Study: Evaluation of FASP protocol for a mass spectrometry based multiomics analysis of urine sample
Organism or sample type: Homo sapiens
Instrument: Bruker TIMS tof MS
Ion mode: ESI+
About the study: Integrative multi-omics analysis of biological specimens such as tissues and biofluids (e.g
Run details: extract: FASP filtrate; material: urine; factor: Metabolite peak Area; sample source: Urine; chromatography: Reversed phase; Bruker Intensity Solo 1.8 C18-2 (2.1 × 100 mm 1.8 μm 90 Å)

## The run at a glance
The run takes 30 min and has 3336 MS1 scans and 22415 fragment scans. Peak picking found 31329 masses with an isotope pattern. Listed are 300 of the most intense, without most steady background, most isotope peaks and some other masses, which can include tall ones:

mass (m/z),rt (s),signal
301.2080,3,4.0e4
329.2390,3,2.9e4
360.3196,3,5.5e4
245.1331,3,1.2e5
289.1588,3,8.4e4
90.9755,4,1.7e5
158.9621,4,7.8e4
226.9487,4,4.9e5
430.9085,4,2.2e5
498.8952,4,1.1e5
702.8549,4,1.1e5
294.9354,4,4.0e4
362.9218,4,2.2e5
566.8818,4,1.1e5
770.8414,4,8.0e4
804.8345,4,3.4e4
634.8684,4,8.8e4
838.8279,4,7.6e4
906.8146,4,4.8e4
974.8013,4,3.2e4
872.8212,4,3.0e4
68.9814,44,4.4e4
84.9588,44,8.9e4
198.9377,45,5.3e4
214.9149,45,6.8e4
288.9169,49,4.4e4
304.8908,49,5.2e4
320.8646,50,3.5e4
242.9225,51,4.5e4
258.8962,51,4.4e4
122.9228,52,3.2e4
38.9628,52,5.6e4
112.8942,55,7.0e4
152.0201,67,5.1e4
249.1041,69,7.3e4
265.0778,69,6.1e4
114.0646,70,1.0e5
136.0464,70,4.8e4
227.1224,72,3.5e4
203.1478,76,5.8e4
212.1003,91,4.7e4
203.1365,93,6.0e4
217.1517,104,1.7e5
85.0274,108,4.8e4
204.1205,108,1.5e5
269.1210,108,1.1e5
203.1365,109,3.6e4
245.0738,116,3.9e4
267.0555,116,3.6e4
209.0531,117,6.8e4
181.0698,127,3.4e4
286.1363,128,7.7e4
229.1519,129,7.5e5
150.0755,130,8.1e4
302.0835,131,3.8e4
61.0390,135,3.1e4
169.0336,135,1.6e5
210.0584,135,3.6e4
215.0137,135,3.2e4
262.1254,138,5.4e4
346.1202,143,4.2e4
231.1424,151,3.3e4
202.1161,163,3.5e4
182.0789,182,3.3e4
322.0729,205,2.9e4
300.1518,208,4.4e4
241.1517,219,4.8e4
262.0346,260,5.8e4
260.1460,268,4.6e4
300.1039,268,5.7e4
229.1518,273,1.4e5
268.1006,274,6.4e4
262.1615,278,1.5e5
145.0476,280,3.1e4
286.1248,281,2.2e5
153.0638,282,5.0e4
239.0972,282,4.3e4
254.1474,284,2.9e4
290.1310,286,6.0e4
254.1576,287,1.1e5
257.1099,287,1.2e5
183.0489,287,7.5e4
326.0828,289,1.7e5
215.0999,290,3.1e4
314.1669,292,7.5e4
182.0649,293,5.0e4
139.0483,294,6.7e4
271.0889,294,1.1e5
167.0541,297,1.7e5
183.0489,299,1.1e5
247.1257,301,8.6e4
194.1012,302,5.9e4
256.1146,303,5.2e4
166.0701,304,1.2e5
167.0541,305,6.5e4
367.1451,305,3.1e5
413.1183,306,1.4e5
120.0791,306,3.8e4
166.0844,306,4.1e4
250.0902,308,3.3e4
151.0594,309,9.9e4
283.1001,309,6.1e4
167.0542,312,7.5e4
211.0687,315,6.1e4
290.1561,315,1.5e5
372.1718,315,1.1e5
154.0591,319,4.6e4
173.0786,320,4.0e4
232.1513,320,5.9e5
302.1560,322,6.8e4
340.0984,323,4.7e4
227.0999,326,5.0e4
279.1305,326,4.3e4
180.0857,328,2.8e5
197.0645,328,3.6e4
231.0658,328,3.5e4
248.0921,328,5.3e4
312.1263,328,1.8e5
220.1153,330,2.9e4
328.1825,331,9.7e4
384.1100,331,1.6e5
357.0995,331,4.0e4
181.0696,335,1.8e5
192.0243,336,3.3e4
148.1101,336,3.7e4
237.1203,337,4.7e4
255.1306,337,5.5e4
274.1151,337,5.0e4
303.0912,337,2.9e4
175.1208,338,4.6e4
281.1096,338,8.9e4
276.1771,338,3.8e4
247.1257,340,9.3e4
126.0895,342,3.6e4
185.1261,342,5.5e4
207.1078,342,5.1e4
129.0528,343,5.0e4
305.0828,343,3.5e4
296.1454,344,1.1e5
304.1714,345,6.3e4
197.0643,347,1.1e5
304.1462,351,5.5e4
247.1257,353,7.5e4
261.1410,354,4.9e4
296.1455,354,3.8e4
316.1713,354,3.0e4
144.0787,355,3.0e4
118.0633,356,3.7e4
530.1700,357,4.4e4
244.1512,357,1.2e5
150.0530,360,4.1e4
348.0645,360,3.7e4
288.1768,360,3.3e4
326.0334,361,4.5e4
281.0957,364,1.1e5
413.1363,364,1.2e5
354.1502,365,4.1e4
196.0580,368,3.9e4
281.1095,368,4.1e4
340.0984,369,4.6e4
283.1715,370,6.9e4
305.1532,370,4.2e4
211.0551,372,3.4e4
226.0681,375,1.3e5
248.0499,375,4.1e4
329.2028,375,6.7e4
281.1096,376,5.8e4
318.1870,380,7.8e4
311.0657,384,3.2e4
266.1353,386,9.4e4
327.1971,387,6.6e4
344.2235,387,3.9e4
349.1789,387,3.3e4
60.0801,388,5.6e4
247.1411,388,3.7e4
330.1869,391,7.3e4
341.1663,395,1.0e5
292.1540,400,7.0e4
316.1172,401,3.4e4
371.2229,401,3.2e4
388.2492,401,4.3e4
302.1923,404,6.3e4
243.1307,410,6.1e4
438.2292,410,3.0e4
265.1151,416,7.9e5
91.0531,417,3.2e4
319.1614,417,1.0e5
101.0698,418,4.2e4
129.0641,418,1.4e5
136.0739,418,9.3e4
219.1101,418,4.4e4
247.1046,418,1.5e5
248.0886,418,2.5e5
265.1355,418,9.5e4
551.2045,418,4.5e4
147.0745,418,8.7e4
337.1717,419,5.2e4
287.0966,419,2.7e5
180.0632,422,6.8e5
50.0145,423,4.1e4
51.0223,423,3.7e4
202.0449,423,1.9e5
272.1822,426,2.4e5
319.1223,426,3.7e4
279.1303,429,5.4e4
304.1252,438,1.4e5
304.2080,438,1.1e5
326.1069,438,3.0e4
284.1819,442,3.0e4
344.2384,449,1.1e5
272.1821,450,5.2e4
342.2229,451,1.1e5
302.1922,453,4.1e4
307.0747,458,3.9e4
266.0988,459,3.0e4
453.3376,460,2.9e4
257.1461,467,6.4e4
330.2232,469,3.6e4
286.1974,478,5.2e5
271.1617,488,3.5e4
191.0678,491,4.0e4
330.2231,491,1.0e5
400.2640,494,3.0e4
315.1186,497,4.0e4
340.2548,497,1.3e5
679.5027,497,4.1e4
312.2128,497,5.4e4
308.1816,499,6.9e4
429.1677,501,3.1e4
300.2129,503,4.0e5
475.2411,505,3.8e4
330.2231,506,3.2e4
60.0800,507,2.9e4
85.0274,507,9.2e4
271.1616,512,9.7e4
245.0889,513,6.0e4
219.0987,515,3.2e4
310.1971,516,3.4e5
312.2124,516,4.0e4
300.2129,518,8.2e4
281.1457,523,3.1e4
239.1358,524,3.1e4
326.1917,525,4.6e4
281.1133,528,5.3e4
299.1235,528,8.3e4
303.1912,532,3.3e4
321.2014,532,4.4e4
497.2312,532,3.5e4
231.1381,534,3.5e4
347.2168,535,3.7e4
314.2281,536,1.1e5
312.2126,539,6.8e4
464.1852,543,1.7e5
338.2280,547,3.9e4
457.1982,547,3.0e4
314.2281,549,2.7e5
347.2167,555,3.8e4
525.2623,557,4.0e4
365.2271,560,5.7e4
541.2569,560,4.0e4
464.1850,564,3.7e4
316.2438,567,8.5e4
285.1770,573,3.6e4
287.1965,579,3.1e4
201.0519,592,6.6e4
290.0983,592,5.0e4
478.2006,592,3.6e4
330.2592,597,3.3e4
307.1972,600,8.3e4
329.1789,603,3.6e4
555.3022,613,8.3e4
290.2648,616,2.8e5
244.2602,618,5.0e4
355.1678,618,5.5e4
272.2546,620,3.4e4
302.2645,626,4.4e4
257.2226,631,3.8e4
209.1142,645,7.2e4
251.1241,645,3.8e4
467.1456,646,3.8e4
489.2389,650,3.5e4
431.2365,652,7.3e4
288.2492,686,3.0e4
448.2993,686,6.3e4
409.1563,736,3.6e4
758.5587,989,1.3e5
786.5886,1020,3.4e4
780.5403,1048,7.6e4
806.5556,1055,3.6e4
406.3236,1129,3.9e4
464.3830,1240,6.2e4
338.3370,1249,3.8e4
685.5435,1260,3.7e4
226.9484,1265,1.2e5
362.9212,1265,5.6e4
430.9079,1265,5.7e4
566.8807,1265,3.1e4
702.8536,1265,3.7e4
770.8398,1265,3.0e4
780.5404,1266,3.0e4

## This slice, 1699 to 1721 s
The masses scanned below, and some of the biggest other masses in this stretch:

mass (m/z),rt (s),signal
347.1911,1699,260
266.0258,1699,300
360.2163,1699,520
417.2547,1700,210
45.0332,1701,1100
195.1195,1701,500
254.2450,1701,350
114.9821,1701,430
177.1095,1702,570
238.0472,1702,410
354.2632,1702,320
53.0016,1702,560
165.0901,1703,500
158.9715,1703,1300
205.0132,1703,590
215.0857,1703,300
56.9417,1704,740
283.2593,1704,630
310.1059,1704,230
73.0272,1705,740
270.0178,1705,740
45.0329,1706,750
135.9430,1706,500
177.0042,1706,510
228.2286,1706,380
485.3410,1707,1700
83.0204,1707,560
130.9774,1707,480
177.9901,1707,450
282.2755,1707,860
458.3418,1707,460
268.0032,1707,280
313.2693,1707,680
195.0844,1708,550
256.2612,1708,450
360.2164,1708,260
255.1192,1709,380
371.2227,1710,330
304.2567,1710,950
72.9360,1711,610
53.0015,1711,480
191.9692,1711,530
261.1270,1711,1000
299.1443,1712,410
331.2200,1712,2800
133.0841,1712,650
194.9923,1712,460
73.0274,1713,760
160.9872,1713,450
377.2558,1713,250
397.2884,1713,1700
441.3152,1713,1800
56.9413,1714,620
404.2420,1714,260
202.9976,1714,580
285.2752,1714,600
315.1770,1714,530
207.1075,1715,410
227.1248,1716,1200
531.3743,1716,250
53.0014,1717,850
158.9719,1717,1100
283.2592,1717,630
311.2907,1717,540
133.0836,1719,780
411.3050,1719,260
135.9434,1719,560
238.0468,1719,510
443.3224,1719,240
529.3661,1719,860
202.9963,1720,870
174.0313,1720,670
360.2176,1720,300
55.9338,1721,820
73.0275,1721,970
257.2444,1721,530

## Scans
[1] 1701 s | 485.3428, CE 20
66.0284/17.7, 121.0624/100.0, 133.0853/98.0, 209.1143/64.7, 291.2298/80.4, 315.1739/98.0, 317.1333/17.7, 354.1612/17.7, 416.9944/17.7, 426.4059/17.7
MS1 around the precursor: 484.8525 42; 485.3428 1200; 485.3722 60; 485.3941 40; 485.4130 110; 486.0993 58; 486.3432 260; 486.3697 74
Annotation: Tentative composition C27H49O7+.
Fragment ions: 121.0624: C8H9O+ | 209.1143: C12H17O3+ | 291.2298: C19H31O2+
Candidates for C27H48O7 [M+H]+, with the chance of each: 0.46 CCCCCCCCCc1ccc(OCCOCCOCCOCCOCCOCCO)cc1 | 0.54 none of these

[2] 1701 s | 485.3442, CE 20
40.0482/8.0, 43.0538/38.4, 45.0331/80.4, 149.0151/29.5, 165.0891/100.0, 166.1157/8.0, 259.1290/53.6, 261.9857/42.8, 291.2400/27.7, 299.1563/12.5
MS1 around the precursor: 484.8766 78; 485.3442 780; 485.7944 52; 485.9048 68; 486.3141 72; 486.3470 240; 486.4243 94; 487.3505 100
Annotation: Small ions: 45.0331 C2H5O+, 43.0538 C3H7+. No formula scored well. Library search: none.

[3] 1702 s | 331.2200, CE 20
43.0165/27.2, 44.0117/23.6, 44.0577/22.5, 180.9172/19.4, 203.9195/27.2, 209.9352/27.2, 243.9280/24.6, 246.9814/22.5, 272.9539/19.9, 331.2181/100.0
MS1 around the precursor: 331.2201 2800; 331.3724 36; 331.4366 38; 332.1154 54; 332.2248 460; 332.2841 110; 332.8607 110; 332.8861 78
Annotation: Small ions: 43.0165 C2H3O+. No formula scored well. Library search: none.

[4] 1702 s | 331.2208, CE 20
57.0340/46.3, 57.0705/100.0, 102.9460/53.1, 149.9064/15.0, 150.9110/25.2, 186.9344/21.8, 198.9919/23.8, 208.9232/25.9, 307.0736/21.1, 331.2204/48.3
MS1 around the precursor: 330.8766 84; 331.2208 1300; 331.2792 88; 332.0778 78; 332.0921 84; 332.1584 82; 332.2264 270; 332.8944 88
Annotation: Small ions: 57.0705 C4H9+, 57.0340 C3H5O+. No formula scored well. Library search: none.

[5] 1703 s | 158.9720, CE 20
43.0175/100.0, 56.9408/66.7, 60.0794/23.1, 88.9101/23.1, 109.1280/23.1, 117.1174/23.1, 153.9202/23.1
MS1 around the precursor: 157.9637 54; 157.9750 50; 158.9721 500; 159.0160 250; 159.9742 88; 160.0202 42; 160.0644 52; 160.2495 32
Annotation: Probably not a sample metabolite as such: iron adduct ion, FeC4H7O3+. This scan alone may not settle the call.

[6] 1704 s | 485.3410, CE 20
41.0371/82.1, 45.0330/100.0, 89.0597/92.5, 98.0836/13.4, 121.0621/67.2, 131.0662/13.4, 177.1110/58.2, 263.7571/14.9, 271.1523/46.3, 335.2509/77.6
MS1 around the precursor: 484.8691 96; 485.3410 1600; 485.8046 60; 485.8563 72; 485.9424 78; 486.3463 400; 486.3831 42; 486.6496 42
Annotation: Small ions: 89.0597 C4H9O2+, 45.0330 C2H5O+, 41.0371 C3H5+. Commonly read as 89.0597 (polyethylene glycol unit), though other structures fit. Formula candidates: C25H50NaO7+, score 0.33. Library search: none.

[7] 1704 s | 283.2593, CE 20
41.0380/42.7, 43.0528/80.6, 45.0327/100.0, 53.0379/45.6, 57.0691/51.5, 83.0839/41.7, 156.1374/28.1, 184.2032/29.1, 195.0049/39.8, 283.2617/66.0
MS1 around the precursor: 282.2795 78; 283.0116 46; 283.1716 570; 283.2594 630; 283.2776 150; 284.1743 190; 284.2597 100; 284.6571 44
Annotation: Small ions: 83.0839 C6H11+, 57.0691 C4H9+, 45.0327 C2H5O+, 43.0528 C3H7+, 41.0380 C3H5+. No formula scored well. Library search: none. The spectrum may be mixed.

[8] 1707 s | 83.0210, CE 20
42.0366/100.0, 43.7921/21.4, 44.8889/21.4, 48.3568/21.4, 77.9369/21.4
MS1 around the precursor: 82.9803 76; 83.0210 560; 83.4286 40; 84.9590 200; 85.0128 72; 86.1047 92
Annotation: Tentative composition CH4N2NaO+. Another ion of the same compound would help confirm this. Much of the strong signal is not assigned to this ion.

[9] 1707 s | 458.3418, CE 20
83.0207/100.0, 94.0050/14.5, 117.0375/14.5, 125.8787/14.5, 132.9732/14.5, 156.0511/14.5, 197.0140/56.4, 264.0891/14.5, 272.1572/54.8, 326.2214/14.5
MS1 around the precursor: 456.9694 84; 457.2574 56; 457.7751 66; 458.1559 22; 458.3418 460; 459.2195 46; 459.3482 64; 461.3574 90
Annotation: Tentative composition C25H48NO6+. Another ion of the same compound would help confirm this.

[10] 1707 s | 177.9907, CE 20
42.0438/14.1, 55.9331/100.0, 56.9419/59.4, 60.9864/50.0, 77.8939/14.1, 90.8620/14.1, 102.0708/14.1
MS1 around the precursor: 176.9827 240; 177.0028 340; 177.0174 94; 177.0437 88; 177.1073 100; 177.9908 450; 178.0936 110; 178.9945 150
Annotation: Reads as inorganic or metal-containing ion.

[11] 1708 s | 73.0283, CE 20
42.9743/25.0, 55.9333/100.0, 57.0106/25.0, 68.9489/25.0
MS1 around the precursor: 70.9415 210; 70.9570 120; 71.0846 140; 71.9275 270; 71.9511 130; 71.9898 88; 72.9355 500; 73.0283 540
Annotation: Tentative composition C3H5O2+. Much of the strong signal is not assigned to this ion.

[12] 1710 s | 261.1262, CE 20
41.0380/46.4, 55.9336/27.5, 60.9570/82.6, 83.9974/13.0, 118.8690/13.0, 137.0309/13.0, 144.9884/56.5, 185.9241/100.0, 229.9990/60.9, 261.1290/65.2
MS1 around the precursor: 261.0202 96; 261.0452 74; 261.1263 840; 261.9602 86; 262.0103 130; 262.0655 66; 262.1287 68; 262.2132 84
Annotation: Tentative composition C10H22NaO6+. Another ion of the same compound would help confirm this. Much of the strong signal is not assigned to this ion.

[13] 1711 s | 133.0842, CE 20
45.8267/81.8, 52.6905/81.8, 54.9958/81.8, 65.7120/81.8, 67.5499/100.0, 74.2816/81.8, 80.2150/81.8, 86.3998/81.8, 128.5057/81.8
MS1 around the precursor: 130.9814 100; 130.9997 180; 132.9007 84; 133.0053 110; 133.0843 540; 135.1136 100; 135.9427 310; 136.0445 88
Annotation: Tentative composition C6H13O3+. This scan alone may not settle the call. Much of the strong signal is not assigned to this ion.

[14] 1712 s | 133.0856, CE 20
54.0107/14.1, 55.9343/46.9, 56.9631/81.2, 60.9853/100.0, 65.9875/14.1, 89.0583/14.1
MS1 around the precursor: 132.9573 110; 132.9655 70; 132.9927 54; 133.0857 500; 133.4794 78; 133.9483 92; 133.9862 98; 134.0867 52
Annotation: Tentative composition C6H13O3+. This scan alone may not settle the call. Much of the strong signal is not assigned to this ion.

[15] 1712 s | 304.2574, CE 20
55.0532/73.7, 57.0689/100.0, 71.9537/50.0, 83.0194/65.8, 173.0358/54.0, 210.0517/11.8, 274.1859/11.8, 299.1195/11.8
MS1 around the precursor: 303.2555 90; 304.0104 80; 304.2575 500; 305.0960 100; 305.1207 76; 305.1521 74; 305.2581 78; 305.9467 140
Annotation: Tentative composition C18H35NNaO+. Another ion of the same compound would help confirm this.

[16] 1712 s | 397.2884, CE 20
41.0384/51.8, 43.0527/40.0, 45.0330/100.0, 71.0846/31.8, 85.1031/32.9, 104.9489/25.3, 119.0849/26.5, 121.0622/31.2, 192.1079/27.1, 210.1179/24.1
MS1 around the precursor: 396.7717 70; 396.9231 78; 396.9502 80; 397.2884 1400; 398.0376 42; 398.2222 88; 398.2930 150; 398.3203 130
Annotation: Small ions: 71.0846 C5H11+, 45.0330 C2H5O+, 43.0527 C3H7+, 41.0384 C3H5+. No formula scored well. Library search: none.

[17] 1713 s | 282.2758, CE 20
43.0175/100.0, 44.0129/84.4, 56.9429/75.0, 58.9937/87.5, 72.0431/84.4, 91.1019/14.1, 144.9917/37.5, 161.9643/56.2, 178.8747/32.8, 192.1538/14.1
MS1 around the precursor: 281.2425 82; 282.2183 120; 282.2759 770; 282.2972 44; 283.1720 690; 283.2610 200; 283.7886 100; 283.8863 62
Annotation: Tentative composition C18H36NO+. This scan alone may not settle the call. Much of the strong signal is not assigned to this ion.

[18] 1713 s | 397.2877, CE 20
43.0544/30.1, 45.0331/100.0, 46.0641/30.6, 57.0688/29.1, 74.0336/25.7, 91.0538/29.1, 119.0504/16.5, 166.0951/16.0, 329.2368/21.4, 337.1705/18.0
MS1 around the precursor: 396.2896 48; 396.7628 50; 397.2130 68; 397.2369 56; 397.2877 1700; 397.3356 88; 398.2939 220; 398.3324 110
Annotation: Small ions: 57.0688 C4H9+, 46.0641 C2H8N+, 45.0331 C2H5O+, 43.0544 C3H7+. No formula scored well. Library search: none.

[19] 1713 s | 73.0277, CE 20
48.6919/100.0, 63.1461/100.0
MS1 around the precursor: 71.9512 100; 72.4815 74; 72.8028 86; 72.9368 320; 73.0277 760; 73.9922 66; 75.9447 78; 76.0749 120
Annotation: Tentative composition C3H5O2+. Possibly formed in the source.

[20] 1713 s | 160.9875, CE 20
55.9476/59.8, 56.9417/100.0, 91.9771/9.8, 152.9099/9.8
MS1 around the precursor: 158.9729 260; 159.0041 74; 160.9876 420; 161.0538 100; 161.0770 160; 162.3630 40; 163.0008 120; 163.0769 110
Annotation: Reads as inorganic or metal-containing ion.

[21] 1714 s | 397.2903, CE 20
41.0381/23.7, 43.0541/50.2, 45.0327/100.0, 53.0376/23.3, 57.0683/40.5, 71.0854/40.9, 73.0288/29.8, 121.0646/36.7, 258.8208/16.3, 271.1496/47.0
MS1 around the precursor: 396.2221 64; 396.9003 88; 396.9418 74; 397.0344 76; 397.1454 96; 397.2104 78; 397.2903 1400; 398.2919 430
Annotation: Small ions: 73.0288 C3H5O2+, 71.0854 C5H11+, 57.0683 C4H9+, 45.0327 C2H5O+, 43.0541 C3H7+, 41.0381 C3H5+. Formula candidates: C23H41O5+, score 0.45. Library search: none.

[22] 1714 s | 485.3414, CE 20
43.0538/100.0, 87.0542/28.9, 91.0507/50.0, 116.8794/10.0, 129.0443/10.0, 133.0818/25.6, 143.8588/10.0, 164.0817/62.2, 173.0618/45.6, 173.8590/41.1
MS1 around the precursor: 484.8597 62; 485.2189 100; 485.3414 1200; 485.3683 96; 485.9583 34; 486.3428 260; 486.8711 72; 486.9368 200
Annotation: Small ions: 87.0542 C3H7N2O+, 43.0538 C3H7+. No formula scored well. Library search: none.

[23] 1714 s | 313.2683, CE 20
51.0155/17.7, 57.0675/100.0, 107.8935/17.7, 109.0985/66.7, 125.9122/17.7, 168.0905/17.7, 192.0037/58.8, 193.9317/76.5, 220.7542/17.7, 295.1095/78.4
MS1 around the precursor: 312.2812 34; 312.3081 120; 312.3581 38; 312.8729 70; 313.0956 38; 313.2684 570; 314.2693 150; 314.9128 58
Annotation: The ion is C19H37O3+. This scan alone may not settle the call. Much of the strong signal is not assigned to this ion.

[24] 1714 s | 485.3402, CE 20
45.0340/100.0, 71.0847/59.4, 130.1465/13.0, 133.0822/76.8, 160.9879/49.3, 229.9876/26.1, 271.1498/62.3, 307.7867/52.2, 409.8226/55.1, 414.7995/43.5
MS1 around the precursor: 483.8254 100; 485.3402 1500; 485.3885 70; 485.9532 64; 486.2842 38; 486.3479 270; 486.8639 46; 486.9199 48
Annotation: Small ions: 71.0847 C5H11+, 45.0340 C2H5O+. No formula scored well. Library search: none.

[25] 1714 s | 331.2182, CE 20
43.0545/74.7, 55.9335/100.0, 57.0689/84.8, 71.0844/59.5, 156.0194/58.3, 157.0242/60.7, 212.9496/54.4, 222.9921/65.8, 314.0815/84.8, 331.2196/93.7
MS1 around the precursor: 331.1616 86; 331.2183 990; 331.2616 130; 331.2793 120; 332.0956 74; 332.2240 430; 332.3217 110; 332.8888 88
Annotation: Small ions: 71.0844 C5H11+, 57.0689 C4H9+, 43.0545 C3H7+. No formula scored well. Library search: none.

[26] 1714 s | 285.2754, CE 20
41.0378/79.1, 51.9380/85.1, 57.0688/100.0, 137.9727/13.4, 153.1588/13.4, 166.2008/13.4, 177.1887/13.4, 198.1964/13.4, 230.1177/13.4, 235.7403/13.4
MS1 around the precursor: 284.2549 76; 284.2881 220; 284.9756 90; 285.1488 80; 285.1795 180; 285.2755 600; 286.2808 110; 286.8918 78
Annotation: The ion is C18H37O2+. This scan alone may not settle the call.
Fragment ions: 41.0378: C3H5+ | 57.0688: C4H9+
Candidates for C18H36O2 [M+H]+, with the chance of each: 0.23 Hexyl laurate, CCCCCCCCCCCC(=O)OCCCCCC | 0.05 ethyl hexadecanoate, CCCCCCCCCCCCCCCC(=O)OCC | 0.05 pentadecyl propanoate, CCCCCCCCCCCCCCCOC(=O)CC | 0.67 none of these

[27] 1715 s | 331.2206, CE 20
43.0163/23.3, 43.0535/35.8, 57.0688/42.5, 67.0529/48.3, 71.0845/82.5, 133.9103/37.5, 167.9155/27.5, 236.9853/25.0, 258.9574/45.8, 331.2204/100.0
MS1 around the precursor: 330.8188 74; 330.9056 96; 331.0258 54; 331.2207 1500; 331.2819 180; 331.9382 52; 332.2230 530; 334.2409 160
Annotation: Tentative composition C16H31N2O5+. The call may need more than this one scan.
Fragment ions: 43.0163: C2H3O+ | 43.0535: C3H7+ | 57.0688: C4H9+ | 67.0529: C5H7+ | 71.0845: C5H11+ | 331.2204: C16H31N2O5+ (precursor)
Candidates for C16H30N2O5 [M+H]+, with the chance of each: 0.14 CCCCCCCCCC(O)CC(=O)NCC(=O)NCC(=O)O (in silico) | 0.86 none of these

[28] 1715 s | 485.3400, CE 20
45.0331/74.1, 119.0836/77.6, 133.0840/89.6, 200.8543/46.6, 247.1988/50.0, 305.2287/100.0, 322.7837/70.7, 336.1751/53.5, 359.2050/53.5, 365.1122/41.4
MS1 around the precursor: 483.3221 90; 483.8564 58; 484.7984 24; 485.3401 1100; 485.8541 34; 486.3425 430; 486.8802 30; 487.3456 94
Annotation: Small ions: 45.0331 C2H5O+. No formula scored well. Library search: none.

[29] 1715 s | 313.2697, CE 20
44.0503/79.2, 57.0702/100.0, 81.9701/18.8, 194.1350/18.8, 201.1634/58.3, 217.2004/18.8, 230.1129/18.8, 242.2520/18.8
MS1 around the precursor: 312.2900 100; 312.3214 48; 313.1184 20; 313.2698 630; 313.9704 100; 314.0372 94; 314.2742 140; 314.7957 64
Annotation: The ion is C19H37O3+. This scan alone may not settle the call. Much of the strong signal is not assigned to this ion.

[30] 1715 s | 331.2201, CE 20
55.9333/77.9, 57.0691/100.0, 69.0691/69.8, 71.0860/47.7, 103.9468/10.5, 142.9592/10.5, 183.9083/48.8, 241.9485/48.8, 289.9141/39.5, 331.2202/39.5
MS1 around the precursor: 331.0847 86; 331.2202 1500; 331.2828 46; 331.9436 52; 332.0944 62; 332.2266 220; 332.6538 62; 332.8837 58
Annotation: Small ions: 71.0860 C5H11+, 69.0691 C5H9+, 57.0691 C4H9+. No formula scored well. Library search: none.

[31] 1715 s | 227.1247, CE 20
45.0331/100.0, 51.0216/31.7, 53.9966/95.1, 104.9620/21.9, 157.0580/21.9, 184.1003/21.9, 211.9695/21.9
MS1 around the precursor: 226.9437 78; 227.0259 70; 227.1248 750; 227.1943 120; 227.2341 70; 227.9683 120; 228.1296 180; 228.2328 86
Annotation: Small ions: 45.0331 C2H5O+. No formula scored well. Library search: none.

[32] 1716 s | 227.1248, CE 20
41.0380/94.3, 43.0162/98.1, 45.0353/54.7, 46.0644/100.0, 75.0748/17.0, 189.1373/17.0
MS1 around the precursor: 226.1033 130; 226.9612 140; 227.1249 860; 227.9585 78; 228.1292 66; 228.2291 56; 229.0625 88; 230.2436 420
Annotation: Small ions: 46.0644 C2H8N+, 43.0162 C2H3O+, 41.0380 C3H5+. No formula scored well. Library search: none.

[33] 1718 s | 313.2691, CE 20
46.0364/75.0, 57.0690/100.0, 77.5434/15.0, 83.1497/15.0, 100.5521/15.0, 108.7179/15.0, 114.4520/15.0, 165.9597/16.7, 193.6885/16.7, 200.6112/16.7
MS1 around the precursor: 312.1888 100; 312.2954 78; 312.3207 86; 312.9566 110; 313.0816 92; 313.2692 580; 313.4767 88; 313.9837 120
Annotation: The ion is C19H37O3+. This scan alone may not settle the call. Much of the strong signal is not assigned to this ion.

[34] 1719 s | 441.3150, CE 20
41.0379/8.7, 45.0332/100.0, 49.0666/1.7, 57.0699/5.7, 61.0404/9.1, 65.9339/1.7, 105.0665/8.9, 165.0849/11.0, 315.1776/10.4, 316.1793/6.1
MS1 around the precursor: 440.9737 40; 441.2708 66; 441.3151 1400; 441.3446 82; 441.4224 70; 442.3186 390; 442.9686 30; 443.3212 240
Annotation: Small ions: 57.0699 C4H9+, 45.0332 C2H5O+, 41.0379 C3H5+. No formula scored well. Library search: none.

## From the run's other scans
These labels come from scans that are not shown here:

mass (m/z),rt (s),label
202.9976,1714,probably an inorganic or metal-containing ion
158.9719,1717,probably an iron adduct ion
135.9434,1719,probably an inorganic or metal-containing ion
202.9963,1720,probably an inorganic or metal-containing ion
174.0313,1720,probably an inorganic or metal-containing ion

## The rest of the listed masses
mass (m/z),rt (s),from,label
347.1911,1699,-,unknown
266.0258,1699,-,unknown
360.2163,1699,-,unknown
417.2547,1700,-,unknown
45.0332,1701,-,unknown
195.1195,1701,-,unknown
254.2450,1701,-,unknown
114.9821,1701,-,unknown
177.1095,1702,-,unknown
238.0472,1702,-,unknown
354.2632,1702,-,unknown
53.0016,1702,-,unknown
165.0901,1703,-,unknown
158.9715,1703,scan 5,probably an iron adduct ion
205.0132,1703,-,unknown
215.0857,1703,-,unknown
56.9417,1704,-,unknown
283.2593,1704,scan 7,unknown
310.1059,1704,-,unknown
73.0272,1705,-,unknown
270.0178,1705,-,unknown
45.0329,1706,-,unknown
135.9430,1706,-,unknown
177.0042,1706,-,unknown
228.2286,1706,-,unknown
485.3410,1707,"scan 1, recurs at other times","tentatively C27H49O7+ (perhaps background, or a peak's tail)"
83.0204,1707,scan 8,tentatively CH4N2NaO+ (the spectrum may be mixed)
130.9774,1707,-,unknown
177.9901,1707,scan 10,probably an inorganic or metal-containing ion
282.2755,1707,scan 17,tentatively C18H36NO+ (the spectrum may be mixed)
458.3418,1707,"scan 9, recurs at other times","tentatively C25H48NO6+ (perhaps background, or a peak's tail)"
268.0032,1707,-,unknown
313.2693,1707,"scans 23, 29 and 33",probably C19H37O3+ (the spectrum may be mixed)
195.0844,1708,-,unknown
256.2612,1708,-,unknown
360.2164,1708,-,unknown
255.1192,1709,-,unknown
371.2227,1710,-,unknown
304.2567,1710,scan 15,tentatively C18H35NNaO+
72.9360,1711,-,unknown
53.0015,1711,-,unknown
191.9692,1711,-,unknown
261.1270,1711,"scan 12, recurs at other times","tentatively C10H22NaO6+ (the spectrum may be mixed) (perhaps background, or a peak's tail)"
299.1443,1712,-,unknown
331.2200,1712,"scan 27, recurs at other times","tentatively C16H31N2O5+ (perhaps background, or a peak's tail)"
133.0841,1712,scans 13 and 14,tentatively C6H13O3+ (the spectrum may be mixed)
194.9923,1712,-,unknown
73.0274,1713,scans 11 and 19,tentatively C3H5O2+ (the spectrum may be mixed)
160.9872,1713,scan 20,probably an inorganic or metal-containing ion
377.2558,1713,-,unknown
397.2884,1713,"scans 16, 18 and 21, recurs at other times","unknown (perhaps background, or a peak's tail)"
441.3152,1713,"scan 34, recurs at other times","unknown (perhaps background, or a peak's tail)"
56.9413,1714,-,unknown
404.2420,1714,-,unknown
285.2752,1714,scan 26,probably C18H37O2+
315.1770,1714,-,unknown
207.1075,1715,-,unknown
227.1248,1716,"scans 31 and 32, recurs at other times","unknown (perhaps background, or a peak's tail)"
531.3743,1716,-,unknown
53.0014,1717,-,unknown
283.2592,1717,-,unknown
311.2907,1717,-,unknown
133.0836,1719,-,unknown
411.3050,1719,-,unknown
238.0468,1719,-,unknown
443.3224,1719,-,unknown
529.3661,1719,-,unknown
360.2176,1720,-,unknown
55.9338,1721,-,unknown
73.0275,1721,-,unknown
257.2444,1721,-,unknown